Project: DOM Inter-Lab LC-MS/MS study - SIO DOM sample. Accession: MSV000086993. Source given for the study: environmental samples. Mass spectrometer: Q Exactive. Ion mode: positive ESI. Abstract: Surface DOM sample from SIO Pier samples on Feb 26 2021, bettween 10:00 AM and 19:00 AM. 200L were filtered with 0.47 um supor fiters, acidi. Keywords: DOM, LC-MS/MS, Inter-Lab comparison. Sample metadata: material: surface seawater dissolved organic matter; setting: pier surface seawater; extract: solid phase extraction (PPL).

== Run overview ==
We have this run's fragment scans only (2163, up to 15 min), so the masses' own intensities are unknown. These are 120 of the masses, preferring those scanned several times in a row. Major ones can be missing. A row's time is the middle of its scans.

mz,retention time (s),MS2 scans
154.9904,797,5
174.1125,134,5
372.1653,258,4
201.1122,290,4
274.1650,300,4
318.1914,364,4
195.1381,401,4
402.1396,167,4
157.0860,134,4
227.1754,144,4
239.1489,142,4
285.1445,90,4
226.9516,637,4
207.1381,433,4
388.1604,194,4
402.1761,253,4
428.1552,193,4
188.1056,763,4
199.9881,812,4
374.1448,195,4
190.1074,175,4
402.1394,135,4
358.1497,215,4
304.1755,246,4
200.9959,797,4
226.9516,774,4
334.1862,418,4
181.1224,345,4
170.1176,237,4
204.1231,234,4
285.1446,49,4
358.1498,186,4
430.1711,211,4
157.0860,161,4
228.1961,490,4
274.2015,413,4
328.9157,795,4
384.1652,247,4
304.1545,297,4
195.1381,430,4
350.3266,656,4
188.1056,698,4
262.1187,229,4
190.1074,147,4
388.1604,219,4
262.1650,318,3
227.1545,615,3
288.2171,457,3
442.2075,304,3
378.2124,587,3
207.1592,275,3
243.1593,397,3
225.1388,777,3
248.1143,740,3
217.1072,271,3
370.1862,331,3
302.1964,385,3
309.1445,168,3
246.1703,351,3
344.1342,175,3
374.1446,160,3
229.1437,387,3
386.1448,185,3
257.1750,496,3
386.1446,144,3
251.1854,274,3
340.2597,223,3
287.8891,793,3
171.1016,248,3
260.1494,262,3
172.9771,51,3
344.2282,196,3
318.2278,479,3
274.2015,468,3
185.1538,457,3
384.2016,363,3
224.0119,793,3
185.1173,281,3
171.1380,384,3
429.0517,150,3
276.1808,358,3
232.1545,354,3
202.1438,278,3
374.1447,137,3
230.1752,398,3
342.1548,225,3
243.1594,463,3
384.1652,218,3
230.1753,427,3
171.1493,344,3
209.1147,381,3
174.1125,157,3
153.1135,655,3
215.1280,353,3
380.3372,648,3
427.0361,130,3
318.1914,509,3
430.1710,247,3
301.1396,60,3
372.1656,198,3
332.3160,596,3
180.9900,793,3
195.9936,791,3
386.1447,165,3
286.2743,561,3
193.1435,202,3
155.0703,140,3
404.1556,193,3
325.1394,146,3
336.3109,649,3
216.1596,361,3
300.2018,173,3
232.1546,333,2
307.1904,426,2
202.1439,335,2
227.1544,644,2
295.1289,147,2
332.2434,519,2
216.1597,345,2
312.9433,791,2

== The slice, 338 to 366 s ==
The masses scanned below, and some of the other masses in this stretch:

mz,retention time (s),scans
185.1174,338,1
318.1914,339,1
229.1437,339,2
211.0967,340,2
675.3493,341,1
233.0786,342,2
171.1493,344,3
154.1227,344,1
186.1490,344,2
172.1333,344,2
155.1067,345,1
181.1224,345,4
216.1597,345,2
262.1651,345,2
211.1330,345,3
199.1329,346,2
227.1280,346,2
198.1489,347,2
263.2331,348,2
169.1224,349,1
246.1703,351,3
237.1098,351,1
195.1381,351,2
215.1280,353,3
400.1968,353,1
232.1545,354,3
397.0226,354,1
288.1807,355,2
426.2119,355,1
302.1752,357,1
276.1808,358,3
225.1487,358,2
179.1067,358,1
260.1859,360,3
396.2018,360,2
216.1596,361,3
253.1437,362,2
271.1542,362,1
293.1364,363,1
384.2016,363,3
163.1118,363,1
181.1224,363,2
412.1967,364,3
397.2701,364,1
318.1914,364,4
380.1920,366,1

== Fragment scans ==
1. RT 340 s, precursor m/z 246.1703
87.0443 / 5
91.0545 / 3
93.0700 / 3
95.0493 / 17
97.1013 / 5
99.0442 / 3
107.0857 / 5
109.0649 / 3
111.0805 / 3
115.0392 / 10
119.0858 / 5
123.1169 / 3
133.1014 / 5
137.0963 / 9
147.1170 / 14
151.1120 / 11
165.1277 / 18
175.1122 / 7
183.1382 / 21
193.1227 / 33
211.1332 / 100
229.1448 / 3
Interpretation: Ion C12H24NO4+, likely [M+NH4]+ of C12H20O4; structure open.
Assigned peaks:
87.0443: C4H7O2+
95.0493: C6H7O+
97.1013: C7H13+
107.0857: C8H11+
115.0392: C5H7O3+
119.0858: C9H11+
133.1014: C10H13+
137.0963: C9H13O+
147.1170: C11H15+
151.1120: C10H15O+
165.1277: C11H17O+
175.1122: C12H15O+
183.1382: C11H19O2+ (CH5NO2 lost)
193.1227: C12H17O2+ (2 H2O + NH3 lost)
211.1332: C12H19O3+ (H2O + NH3 lost)

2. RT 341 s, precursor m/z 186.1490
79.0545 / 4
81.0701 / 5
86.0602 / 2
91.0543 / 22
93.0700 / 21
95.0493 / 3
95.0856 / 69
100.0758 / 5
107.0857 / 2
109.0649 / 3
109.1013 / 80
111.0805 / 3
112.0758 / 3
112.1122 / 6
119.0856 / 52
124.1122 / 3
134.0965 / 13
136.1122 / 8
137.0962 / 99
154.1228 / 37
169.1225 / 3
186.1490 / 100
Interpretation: The ion is C10H20NO2+.
Assigned peaks:
81.0701: C6H9+
91.0543: C7H7+
93.0700: C7H9+
95.0856: C7H11+ (C3H9NO2 lost)
100.0758: C5H10NO+ (C5H10O lost)
109.1013: C8H13+ (C2H7NO2 lost)
112.1122: C7H14N+ (C3H6O2 lost)
119.0856: C9H11+
134.0965: C9H12N+
136.1122: C9H14N+
137.0962: C9H13O+
154.1228: C9H16NO+ (CH4O lost)
186.1490: C10H20NO2+ precursor

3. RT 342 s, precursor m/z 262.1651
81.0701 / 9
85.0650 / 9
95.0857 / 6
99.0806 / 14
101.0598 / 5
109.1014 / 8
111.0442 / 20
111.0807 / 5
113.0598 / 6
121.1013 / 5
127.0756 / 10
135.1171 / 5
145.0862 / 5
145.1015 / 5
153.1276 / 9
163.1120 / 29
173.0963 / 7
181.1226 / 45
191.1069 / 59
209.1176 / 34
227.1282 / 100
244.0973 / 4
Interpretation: Ion C12H24NO5+, likely [M+NH4]+ of C12H20O5; structure open.
Assigned peaks:
81.0701: C6H9+
85.0650: C5H9O+
95.0857: C7H11+
99.0806: C6H11O+
101.0598: C5H9O2+
109.1014: C8H13+
111.0442: C6H7O2+
111.0807: C7H11O+
113.0598: C6H9O2+
121.1013: C9H13+
127.0756: C7H11O2+
135.1171: C10H15+
145.0862: C7H13O3+
145.1015: C11H13+
153.1276: C10H17O+
163.1120: C11H15O+
173.0963: C12H13O+
181.1226: C11H17O2+
191.1069: C12H15O2+
209.1176: C12H17O3+ (2 H2O + NH3 lost)
227.1282: C12H19O4+ (H2O + NH3 lost)

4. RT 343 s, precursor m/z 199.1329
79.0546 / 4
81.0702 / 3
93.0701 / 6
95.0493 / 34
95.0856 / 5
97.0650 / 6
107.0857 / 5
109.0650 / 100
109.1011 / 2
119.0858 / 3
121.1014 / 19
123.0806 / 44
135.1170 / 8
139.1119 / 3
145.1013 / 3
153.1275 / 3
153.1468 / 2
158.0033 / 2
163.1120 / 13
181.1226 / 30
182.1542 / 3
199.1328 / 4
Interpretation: The ion is C11H19O3+.
Assigned peaks:
93.0701: C7H9+
95.0493: C6H7O+
95.0856: C7H11+
97.0650: C6H9O+
107.0857: C8H11+ (C3H8O3 lost)
109.0650: C7H9O+ (C4H10O2 lost)
121.1014: C9H13+ (C2H6O3 lost)
123.0806: C8H11O+ (C3H8O2 lost)
135.1170: C10H15+ (CH2O2 + H2O lost)
163.1120: C11H15O+ (2 H2O lost)
181.1226: C11H17O2+ (H2O lost)
199.1328: C11H19O3+ precursor

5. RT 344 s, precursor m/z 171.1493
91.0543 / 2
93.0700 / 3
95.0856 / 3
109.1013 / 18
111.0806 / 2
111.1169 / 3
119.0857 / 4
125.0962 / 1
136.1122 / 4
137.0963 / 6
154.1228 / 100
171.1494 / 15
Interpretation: Ion C9H19N2O+, likely [M+H]+ of C9H18N2O; structure open.
Chance of each structure for C9H18N2O [M+H]+:
2-[1-(aminomethyl)cyclohexyl]acetamide, NCC1(CC(N)=O)CCCCC1, p=0.18
7-(3-aminopropyl)azepan-2-one, NCCCC1CCCCC(=O)N1, p=0.03
other, p=0.79
Assigned peaks:
109.1013: C8H13+ (CH6N2O lost)
154.1228: C9H16NO+ (NH3 lost)
171.1494: C9H19N2O+ precursor

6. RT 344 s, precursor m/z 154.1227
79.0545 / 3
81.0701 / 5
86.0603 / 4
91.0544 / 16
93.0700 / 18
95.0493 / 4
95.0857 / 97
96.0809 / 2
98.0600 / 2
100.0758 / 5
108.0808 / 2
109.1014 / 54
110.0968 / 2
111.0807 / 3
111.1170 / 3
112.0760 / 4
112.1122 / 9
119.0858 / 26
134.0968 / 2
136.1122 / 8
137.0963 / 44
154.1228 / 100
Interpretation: Elutes with scan 5, and the two masses fit one molecule, C9H18N2O, as [M+H]+ there and [M+H-NH3]+ here. That would make the ion C9H16NO+.
Assigned peaks:
81.0701: C6H9+ (C3H7NO lost)
91.0544: C7H7+
93.0700: C7H9+ (C2H7NO lost)
95.0857: C7H11+ (C2H5NO lost)
100.0758: C5H10NO+ (C4H6 lost)
109.1014: C8H13+ (CH3NO lost)
112.1122: C7H14N+ (C2H2O lost)
119.0858: C9H11+ (H2O + NH3 lost)
136.1122: C9H14N+ (H2O lost)
137.0963: C9H13O+ (NH3 lost)
154.1228: C9H16NO+ precursor

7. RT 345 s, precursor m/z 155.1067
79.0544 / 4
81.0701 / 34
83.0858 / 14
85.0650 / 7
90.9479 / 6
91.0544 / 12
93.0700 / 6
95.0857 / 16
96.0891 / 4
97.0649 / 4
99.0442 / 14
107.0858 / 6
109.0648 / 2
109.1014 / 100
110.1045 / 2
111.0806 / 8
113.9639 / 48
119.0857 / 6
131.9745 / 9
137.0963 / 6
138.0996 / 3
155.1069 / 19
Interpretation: Ion C9H15O2+, likely [M+H]+ of C9H14O2; structure open.
Chance of each structure for C9H14O2 [M+H]+:
3-ethyl-2-ethylidenepentanedial, CC=C(C=O)C(CC)CC=O, p=0.06
5,5-dimethyl-3-methylideneoxepan-2-one, C=C1CC(C)(C)CCOC1=O, p=0.03
3-methylidene-4-propan-2-yloxan-2-one, C=C1C(=O)OCCC1C(C)C, p=0.03
other, p=0.88
Assigned peaks:
81.0701: C6H9+ (C3H6O2 lost)
83.0858: C6H11+ (C3H4O2 lost)
85.0650: C5H9O+ (C4H6O lost)
91.0544: C7H7+
93.0700: C7H9+ (C2H6O2 lost)
95.0857: C7H11+ (C2H4O2 lost)
99.0442: C5H7O2+ (C4H8 lost)
107.0858: C8H11+ (CH4O2 lost)
109.1014: C8H13+ (CH2O2 lost)
111.0806: C7H11O+ (C2H4O lost)
119.0857: C9H11+ (2 H2O lost)
137.0963: C9H13O+ (H2O lost)
155.1069: C9H15O2+ precursor

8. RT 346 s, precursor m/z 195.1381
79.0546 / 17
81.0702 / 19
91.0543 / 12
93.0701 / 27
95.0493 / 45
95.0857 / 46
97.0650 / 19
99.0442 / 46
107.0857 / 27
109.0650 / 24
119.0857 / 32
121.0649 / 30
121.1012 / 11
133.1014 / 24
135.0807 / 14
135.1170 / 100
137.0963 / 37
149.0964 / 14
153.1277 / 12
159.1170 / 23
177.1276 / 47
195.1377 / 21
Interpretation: The ion is C12H19O2+.
Assigned peaks:
79.0546: C6H7+
81.0702: C6H9+
91.0543: C7H7+
93.0701: C7H9+
95.0493: C6H7O+
95.0857: C7H11+
97.0650: C6H9O+ (C6H10O lost)
99.0442: C5H7O2+ (C7H12 lost)
107.0857: C8H11+ (C4H8O2 lost)
109.0650: C7H9O+ (C5H10O lost)
119.0857: C9H11+ (C3H8O2 lost)
121.0649: C8H9O+ (C4H10O lost)
121.1012: C9H13+ (C3H6O2 lost)
133.1014: C10H13+ (C2H6O2 lost)
135.0807: C9H11O+ (C3H8O lost)
135.1170: C10H15+ (C2H4O2 lost)
137.0963: C9H13O+ (C3H6O lost)
149.0964: C10H13O+ (C2H6O lost)
153.1277: C10H17O+ (C2H2O lost)
159.1170: C12H15+ (2 H2O lost)
177.1276: C12H17O+ (H2O lost)
195.1377: C12H19O2+ precursor

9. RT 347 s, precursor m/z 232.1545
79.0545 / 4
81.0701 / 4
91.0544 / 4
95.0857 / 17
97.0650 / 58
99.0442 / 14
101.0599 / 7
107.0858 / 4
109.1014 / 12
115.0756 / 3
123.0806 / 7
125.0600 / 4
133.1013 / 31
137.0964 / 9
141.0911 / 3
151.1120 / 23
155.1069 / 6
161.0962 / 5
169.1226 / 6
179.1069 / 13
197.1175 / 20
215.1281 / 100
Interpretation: The ion is C11H22NO4+.
Assigned peaks:
79.0545: C6H7+
81.0701: C6H9+
91.0544: C7H7+
95.0857: C7H11+
97.0650: C6H9O+
99.0442: C5H7O2+
101.0599: C5H9O2+
109.1014: C8H13+
123.0806: C8H11O+
133.1013: C10H13+
137.0964: C9H13O+
151.1120: C10H15O+
155.1069: C9H15O2+ (C2H7NO2 lost)
161.0962: C11H13O+
169.1226: C10H17O2+ (CH5NO2 lost)
179.1069: C11H15O2+ (2 H2O + NH3 lost)
197.1175: C11H17O3+ (H2O + NH3 lost)
215.1281: C11H19O4+ (NH3 lost)

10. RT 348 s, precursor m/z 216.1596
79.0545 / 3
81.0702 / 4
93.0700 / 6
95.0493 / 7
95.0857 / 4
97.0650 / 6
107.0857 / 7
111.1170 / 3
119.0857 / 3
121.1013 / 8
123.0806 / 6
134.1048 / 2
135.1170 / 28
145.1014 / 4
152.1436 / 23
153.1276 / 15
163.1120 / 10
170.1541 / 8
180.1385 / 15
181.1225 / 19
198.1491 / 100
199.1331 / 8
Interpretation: Ion C11H22NO3+, likely [M+H]+ of C11H21NO3; structure open.
Chance of each structure for C11H21NO3 [M+H]+:
11-amino-11-oxoundecanoic acid, NC(=O)CCCCCCCCCC(=O)O (in silico), p=0.19
11-amino-2-oxoundecanoic acid, NCCCCCCCCCC(=O)C(=O)O, p=0.03
other, p=0.78
Assigned peaks:
93.0700: C7H9+
95.0493: C6H7O+
97.0650: C6H9O+
107.0857: C8H11+
121.1013: C9H13+
123.0806: C8H11O+
135.1170: C10H15+
145.1014: C11H13+
152.1436: C10H18N+ (CH2O2 + H2O lost)
153.1276: C10H17O+ (CH5NO2 lost)
163.1120: C11H15O+ (2 H2O + NH3 lost)
170.1541: C10H20NO+ (CH2O2 lost)
180.1385: C11H18NO+ (2 H2O lost)
181.1225: C11H17O2+ (H2O + NH3 lost)
198.1491: C11H20NO2+ (H2O lost)
199.1331: C11H19O3+ (NH3 lost)

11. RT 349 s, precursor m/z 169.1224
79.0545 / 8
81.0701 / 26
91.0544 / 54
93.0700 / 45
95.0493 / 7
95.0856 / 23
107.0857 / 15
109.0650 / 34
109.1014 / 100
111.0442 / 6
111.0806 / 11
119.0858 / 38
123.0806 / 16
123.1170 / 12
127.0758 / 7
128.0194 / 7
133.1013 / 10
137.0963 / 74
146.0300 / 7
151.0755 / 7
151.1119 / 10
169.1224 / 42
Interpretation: The ion is C10H17O2+.
Assigned peaks:
79.0545: C6H7+ (C4H10O2 lost)
81.0701: C6H9+ (C4H8O2 lost)
91.0544: C7H7+
93.0700: C7H9+ (C3H8O2 lost)
95.0493: C6H7O+ (C4H10O lost)
95.0856: C7H11+ (C3H6O2 lost)
107.0857: C8H11+ (C2H6O2 lost)
109.0650: C7H9O+ (C3H8O lost)
109.1014: C8H13+ (C2H4O2 lost)
111.0442: C6H7O2+ (C4H10 lost)
111.0806: C7H11O+ (C3H6O lost)
119.0858: C9H11+
123.0806: C8H11O+ (C2H6O lost)
123.1170: C9H15+ (CH2O2 lost)
127.0758: C7H11O2+ (C3H6 lost)
133.1013: C10H13+ (2 H2O lost)
137.0963: C9H13O+ (CH4O lost)
151.1119: C10H15O+ (H2O lost)
169.1224: C10H17O2+ precursor

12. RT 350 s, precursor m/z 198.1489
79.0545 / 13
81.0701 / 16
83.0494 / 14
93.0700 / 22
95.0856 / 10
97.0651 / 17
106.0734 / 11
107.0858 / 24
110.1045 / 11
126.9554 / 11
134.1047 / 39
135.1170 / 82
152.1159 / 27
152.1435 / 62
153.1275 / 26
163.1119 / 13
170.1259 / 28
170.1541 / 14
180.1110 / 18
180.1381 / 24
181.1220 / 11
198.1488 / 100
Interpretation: Comes out with scan 10, and the two masses fit one molecule, C11H21NO3, as [M+H]+ there and [M+H-H2O]+ here. So this ion is probably C11H20NO2+.
Chance of each structure for C11H19NO2 [M+H]+:
azacyclododecane-2,12-dione, O=C1CCCCCCCCCC(=O)N1, p=0.11
other, p=0.89
Assigned peaks:
79.0545: C6H7+
81.0701: C6H9+
83.0494: C5H7O+
93.0700: C7H9+
95.0856: C7H11+
97.0651: C6H9O+
107.0858: C8H11+ (C3H9NO2 lost)
135.1170: C10H15+ (CH5NO2 lost)
152.1435: C10H18N+ (CH2O2 lost)
153.1275: C10H17O+ (CH3NO lost)
163.1119: C11H15O+ (H2O + NH3 lost)
170.1541: C10H20NO+ (CO lost)
180.1381: C11H18NO+ (H2O lost)
181.1220: C11H17O2+ (NH3 lost)
198.1488: C11H20NO2+ precursor

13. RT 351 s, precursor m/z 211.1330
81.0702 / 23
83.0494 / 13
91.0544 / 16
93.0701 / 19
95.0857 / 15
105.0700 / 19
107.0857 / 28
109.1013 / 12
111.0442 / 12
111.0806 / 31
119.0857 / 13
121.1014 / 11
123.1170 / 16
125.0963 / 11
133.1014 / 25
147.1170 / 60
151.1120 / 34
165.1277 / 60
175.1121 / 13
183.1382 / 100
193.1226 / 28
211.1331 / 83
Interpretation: The ion is C12H19O3+. Possibly formed in the source.
Assigned peaks:
81.0702: C6H9+
83.0494: C5H7O+
91.0544: C7H7+
93.0701: C7H9+
95.0857: C7H11+
105.0700: C8H9+
107.0857: C8H11+
109.1013: C8H13+
111.0442: C6H7O2+
111.0806: C7H11O+
119.0857: C9H11+ (C3H8O3 lost)
121.1014: C9H13+ (C3H6O3 lost)
123.1170: C9H15+ (C3H4O3 lost)
125.0963: C8H13O+ (C4H6O2 lost)
133.1014: C10H13+ (C2H6O3 lost)
147.1170: C11H15+ (CH2O2 + H2O lost)
151.1120: C10H15O+ (C2H4O2 lost)
165.1277: C11H17O+ (CH2O2 lost)
175.1121: C12H15O+ (2 H2O lost)
183.1382: C11H19O2+ (CO lost)
193.1226: C12H17O2+ (H2O lost)
211.1331: C12H19O3+ precursor

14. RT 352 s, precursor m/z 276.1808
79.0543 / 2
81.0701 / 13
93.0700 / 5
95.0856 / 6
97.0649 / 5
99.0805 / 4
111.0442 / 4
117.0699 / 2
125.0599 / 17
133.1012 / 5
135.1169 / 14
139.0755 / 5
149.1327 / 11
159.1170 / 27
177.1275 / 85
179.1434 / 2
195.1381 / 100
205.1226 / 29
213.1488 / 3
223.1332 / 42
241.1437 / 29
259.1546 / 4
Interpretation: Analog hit: 4-Oxododecanedioic acid | O=C(O)CCCCCCCC(=O)CCC(=O)O | [M+NH4]+ | delta +14.0157 | +CH2. (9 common, 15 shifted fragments) That gives C13H22O5 ([M+NH4]+). Probably one more CH2 (methylated form or homolog); the site is not known. Treat the relationship as a lead only.
Assigned peaks:
79.0543: C6H7+
93.0700: C7H9+
95.0856: C7H11+
97.0649: C6H9O+
111.0442: C6H7O2+
117.0699: C9H9+
125.0599: C7H9O2+
133.1012: C10H13+
135.1169: C10H15+
139.0755: C8H11O2+
149.1327: C11H17+
159.1170: C12H15+
177.1275: C12H17O+
195.1381: C12H19O2+
205.1226: C13H17O2+
223.1332: C13H19O3+ (2 H2O + NH3 lost)
241.1437: C13H21O4+ (H2O + NH3 lost)

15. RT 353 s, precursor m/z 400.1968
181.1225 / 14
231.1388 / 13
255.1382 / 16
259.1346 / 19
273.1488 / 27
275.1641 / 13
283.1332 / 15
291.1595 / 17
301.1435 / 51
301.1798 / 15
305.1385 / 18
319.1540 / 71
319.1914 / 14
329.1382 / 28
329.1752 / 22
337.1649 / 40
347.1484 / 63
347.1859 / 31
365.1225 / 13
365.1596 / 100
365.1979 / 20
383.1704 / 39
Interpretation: Ion C19H30NO8+, likely [M+NH4]+ of C19H26O8; structure open.
Assigned peaks:
181.1225: C11H17O2+
231.1388: C15H19O2+
255.1382: C17H19O2+
273.1488: C17H21O3+
275.1641: C17H23O3+
283.1332: C18H19O3+
291.1595: C17H23O4+
301.1435: C18H21O4+
305.1385: C17H21O5+
319.1540: C18H23O5+
329.1382: C19H21O5+
337.1649: C18H25O6+ (CH5NO2 lost)
347.1484: C19H23O6+ (2 H2O + NH3 lost)
365.1596: C19H25O7+ (H2O + NH3 lost)
383.1704: C19H27O8+ (NH3 lost)

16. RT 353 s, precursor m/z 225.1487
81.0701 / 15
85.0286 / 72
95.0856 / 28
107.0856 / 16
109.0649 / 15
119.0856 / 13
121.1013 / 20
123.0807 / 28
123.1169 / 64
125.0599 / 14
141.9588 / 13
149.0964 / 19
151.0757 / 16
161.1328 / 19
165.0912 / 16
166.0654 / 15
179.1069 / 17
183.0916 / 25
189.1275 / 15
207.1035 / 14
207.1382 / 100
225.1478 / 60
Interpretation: The ion is C13H21O3+.
Assigned peaks:
81.0701: C6H9+
85.0286: C4H5O2+
95.0856: C7H11+
107.0856: C8H11+
109.0649: C7H9O+
119.0856: C9H11+
121.1013: C9H13+
123.0807: C8H11O+
123.1169: C9H15+
125.0599: C7H9O2+
149.0964: C10H13O+ (C3H8O2 lost)
151.0757: C9H11O2+ (C4H10O lost)
161.1328: C12H17+ (CH2O2 + H2O lost)
165.0912: C10H13O2+ (C3H8O lost)
179.1069: C11H15O2+ (C2H6O lost)
189.1275: C13H17O+ (2 H2O lost)
207.1382: C13H19O2+ (H2O lost)
225.1478: C13H21O3+ precursor

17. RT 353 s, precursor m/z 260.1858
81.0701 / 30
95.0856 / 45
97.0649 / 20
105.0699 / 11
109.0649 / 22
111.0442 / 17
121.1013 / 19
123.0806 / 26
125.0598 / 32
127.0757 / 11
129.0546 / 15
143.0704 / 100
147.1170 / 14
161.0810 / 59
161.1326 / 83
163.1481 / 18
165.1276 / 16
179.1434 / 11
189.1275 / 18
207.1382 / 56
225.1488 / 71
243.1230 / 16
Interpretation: The ion is C13H26NO4+.
Assigned peaks:
81.0701: C6H9+
95.0856: C7H11+
97.0649: C6H9O+
105.0699: C8H9+
109.0649: C7H9O+
111.0442: C6H7O2+
121.1013: C9H13+
123.0806: C8H11O+
125.0598: C7H9O2+
127.0757: C7H11O2+
129.0546: C6H9O3+
143.0704: C7H11O3+
147.1170: C11H15+
161.0810: C7H13O4+ (C6H13N lost)
161.1326: C12H17+
163.1481: C12H19+
165.1276: C11H17O+
179.1434: C12H19O+
189.1275: C13H17O+
207.1382: C13H19O2+ (2 H2O + NH3 lost)
225.1488: C13H21O3+ (H2O + NH3 lost)

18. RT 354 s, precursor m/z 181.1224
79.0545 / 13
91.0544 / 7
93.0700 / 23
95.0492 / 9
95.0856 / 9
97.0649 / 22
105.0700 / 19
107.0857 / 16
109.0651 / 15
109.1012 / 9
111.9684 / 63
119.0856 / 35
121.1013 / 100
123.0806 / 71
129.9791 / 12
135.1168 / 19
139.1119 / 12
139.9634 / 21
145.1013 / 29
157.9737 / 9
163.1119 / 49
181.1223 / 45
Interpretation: The ion is C11H17O2+. Possibly formed in the source.
Assigned peaks:
79.0545: C6H7+
91.0544: C7H7+ (C4H10O2 lost)
93.0700: C7H9+ (C4H8O2 lost)
95.0492: C6H7O+ (C5H10O lost)
95.0856: C7H11+ (C4H6O2 lost)
97.0649: C6H9O+ (C5H8O lost)
105.0700: C8H9+ (C3H8O2 lost)
107.0857: C8H11+ (C3H6O2 lost)
109.0651: C7H9O+ (C4H8O lost)
109.1012: C8H13+ (C3H4O2 lost)
119.0856: C9H11+ (C2H6O2 lost)
121.1013: C9H13+ (C2H4O2 lost)
123.0806: C8H11O+ (C3H6O lost)
135.1168: C10H15+ (CH2O2 lost)
139.1119: C9H15O+ (C2H2O lost)
145.1013: C11H13+ (2 H2O lost)
163.1119: C11H15O+ (H2O lost)
181.1223: C11H17O2+ precursor

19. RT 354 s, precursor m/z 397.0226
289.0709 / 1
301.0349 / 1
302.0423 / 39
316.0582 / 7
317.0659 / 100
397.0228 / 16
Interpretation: The ion is C16H13O10S+. Likely class: Flavonoids.
Assigned peaks:
302.0423: C15H10O7+•
317.0659: C16H13O7+ (SO3 lost)
397.0228: C16H13O10S+ precursor

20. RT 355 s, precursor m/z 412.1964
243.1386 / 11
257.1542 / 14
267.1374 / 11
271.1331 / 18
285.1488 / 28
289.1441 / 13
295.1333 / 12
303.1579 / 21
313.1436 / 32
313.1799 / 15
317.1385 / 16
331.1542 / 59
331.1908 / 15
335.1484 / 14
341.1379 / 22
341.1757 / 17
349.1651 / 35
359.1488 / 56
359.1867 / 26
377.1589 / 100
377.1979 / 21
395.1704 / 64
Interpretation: Ion C20H30NO8+, likely [M+NH4]+ of C20H26O8; structure open.
Assigned peaks:
243.1386: C16H19O2+
257.1542: C17H21O2+
267.1374: C18H19O2+
271.1331: C17H19O3+
285.1488: C18H21O3+
289.1441: C17H21O4+
295.1333: C19H19O3+
313.1436: C19H21O4+
317.1385: C18H21O5+
331.1542: C19H23O5+
335.1484: C18H23O6+ (C2H7NO2 lost)
341.1379: C20H21O5+
349.1651: C19H25O6+ (CH5NO2 lost)
359.1488: C20H23O6+ (2 H2O + NH3 lost)
377.1589: C20H25O7+ (H2O + NH3 lost)
395.1704: C20H27O8+ (NH3 lost)

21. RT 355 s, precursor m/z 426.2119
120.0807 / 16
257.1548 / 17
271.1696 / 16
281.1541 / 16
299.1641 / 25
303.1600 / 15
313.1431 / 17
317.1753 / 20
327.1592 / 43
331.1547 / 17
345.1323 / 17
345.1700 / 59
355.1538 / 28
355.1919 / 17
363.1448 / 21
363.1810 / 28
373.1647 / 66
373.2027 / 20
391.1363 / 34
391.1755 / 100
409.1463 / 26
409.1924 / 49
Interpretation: Ion C21H32NO8+, likely [M+NH4]+ of C21H28O8; structure open.
Assigned peaks:
257.1548: C17H21O2+
271.1696: C18H23O2+
281.1541: C19H21O2+
299.1641: C19H23O3+
303.1600: C18H23O4+
313.1431: C19H21O4+
317.1753: C19H25O4+
327.1592: C20H23O4+
331.1547: C19H23O5+
345.1700: C20H25O5+
355.1538: C21H23O5+
363.1448: C19H23O7+
363.1810: C20H27O6+ (CH5NO2 lost)
373.1647: C21H25O6+ (2 H2O + NH3 lost)
391.1755: C21H27O7+ (H2O + NH3 lost)

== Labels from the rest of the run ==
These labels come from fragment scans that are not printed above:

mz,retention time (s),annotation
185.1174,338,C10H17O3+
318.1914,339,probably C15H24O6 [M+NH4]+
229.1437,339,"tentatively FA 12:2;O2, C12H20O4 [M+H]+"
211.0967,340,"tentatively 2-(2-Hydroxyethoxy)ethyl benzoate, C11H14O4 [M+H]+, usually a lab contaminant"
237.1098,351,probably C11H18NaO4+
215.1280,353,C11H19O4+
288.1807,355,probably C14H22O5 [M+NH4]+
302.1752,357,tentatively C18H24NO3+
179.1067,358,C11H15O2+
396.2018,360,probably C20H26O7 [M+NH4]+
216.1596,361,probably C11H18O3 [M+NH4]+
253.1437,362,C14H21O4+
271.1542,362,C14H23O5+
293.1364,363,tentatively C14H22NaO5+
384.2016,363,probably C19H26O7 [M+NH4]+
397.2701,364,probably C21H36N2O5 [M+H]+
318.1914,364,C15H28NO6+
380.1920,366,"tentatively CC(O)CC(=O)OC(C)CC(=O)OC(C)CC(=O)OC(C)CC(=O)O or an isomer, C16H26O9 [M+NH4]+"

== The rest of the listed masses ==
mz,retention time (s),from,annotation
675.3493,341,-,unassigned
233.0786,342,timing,"probably [M+Na]+ of the molecule that gives 211.0967 (tentatively 2-(2-Hydroxyethoxy)ethyl benzoate), usually a lab contaminant"
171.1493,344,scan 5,probably C9H18N2O [M+H]+
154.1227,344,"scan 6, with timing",probably [M+H-NH3]+ of the molecule that gives 171.1493 (C9H18N2O)
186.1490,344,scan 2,C10H20NO2+
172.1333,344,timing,probably [M+NH4]+ of the molecule that gives 155.1067 (C9H14O2)
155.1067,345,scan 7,probably C9H14O2 [M+H]+
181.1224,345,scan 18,C11H17O2+
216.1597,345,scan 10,probably C11H21NO3 [M+H]+
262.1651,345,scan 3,probably C12H20O5 [M+NH4]+
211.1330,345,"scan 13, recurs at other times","C12H19O3+ (perhaps background, or a peak's tail)"
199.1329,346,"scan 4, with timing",probably [M+H-NH3]+ of the molecule that gives 216.1597 (C11H21NO3)
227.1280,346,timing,probably [M+H-H2O]+ of the molecule that gives 262.1651 (C12H20O5)
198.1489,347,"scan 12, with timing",probably [M+H-H2O]+ of the molecule that gives 216.1597 (C11H21NO3)
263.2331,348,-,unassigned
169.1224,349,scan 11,C10H17O2+
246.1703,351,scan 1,probably C12H20O4 [M+NH4]+
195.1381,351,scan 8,C12H19O2+
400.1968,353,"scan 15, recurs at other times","probably C19H26O8 [M+NH4]+ (perhaps background, or a peak's tail)"
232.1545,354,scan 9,C11H22NO4+
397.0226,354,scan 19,C16H13O10S+
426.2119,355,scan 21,probably C21H28O8 [M+NH4]+
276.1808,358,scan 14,probably C13H22O5 [M+NH4]+
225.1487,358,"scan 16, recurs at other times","C13H21O3+ (perhaps background, or a peak's tail)"
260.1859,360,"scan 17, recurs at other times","C13H26NO4+ (perhaps background, or a peak's tail)"
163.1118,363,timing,probably [M+H-2H2O]+ of the molecule that gives 216.1596 (C11H18O3)
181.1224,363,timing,probably [M+H-H2O]+ of the molecule that gives 216.1596 (C11H18O3)
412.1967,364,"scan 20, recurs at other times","probably C20H26O8 [M+NH4]+ (perhaps background, or a peak's tail)"

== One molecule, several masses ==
- At 340 s, 2 masses probably come from one molecule, tentatively 2-(2-Hydroxyethoxy)ethyl benzoate (C11H14O4), usually a lab contaminant: 211.0967 [M+H]+ and 233.0786 [M+Na]+.
- At 344 s, 2 masses probably come from one molecule, C9H18N2O: 171.1493 [M+H]+ and 154.1227 [M+H-NH3]+.
- At 345 s, 2 masses probably come from one molecule, C9H14O2: 155.1067 [M+H]+ and 172.1333 [M+NH4]+.
- At 345 s, 3 masses probably come from one molecule, C11H21NO3: 216.1597 [M+H]+, 198.1489 [M+H-H2O]+ and 199.1329 [M+H-NH3]+.
- At 345 s, 2 masses probably come from one molecule, C12H20O5: 262.1651 [M+NH4]+ and 227.1280 [M+H-H2O]+.
- At 361 s, 3 masses probably come from one molecule, C11H18O3: 216.1596 [M+NH4]+, 181.1224 [M+H-H2O]+ and 163.1118 [M+H-2H2O]+.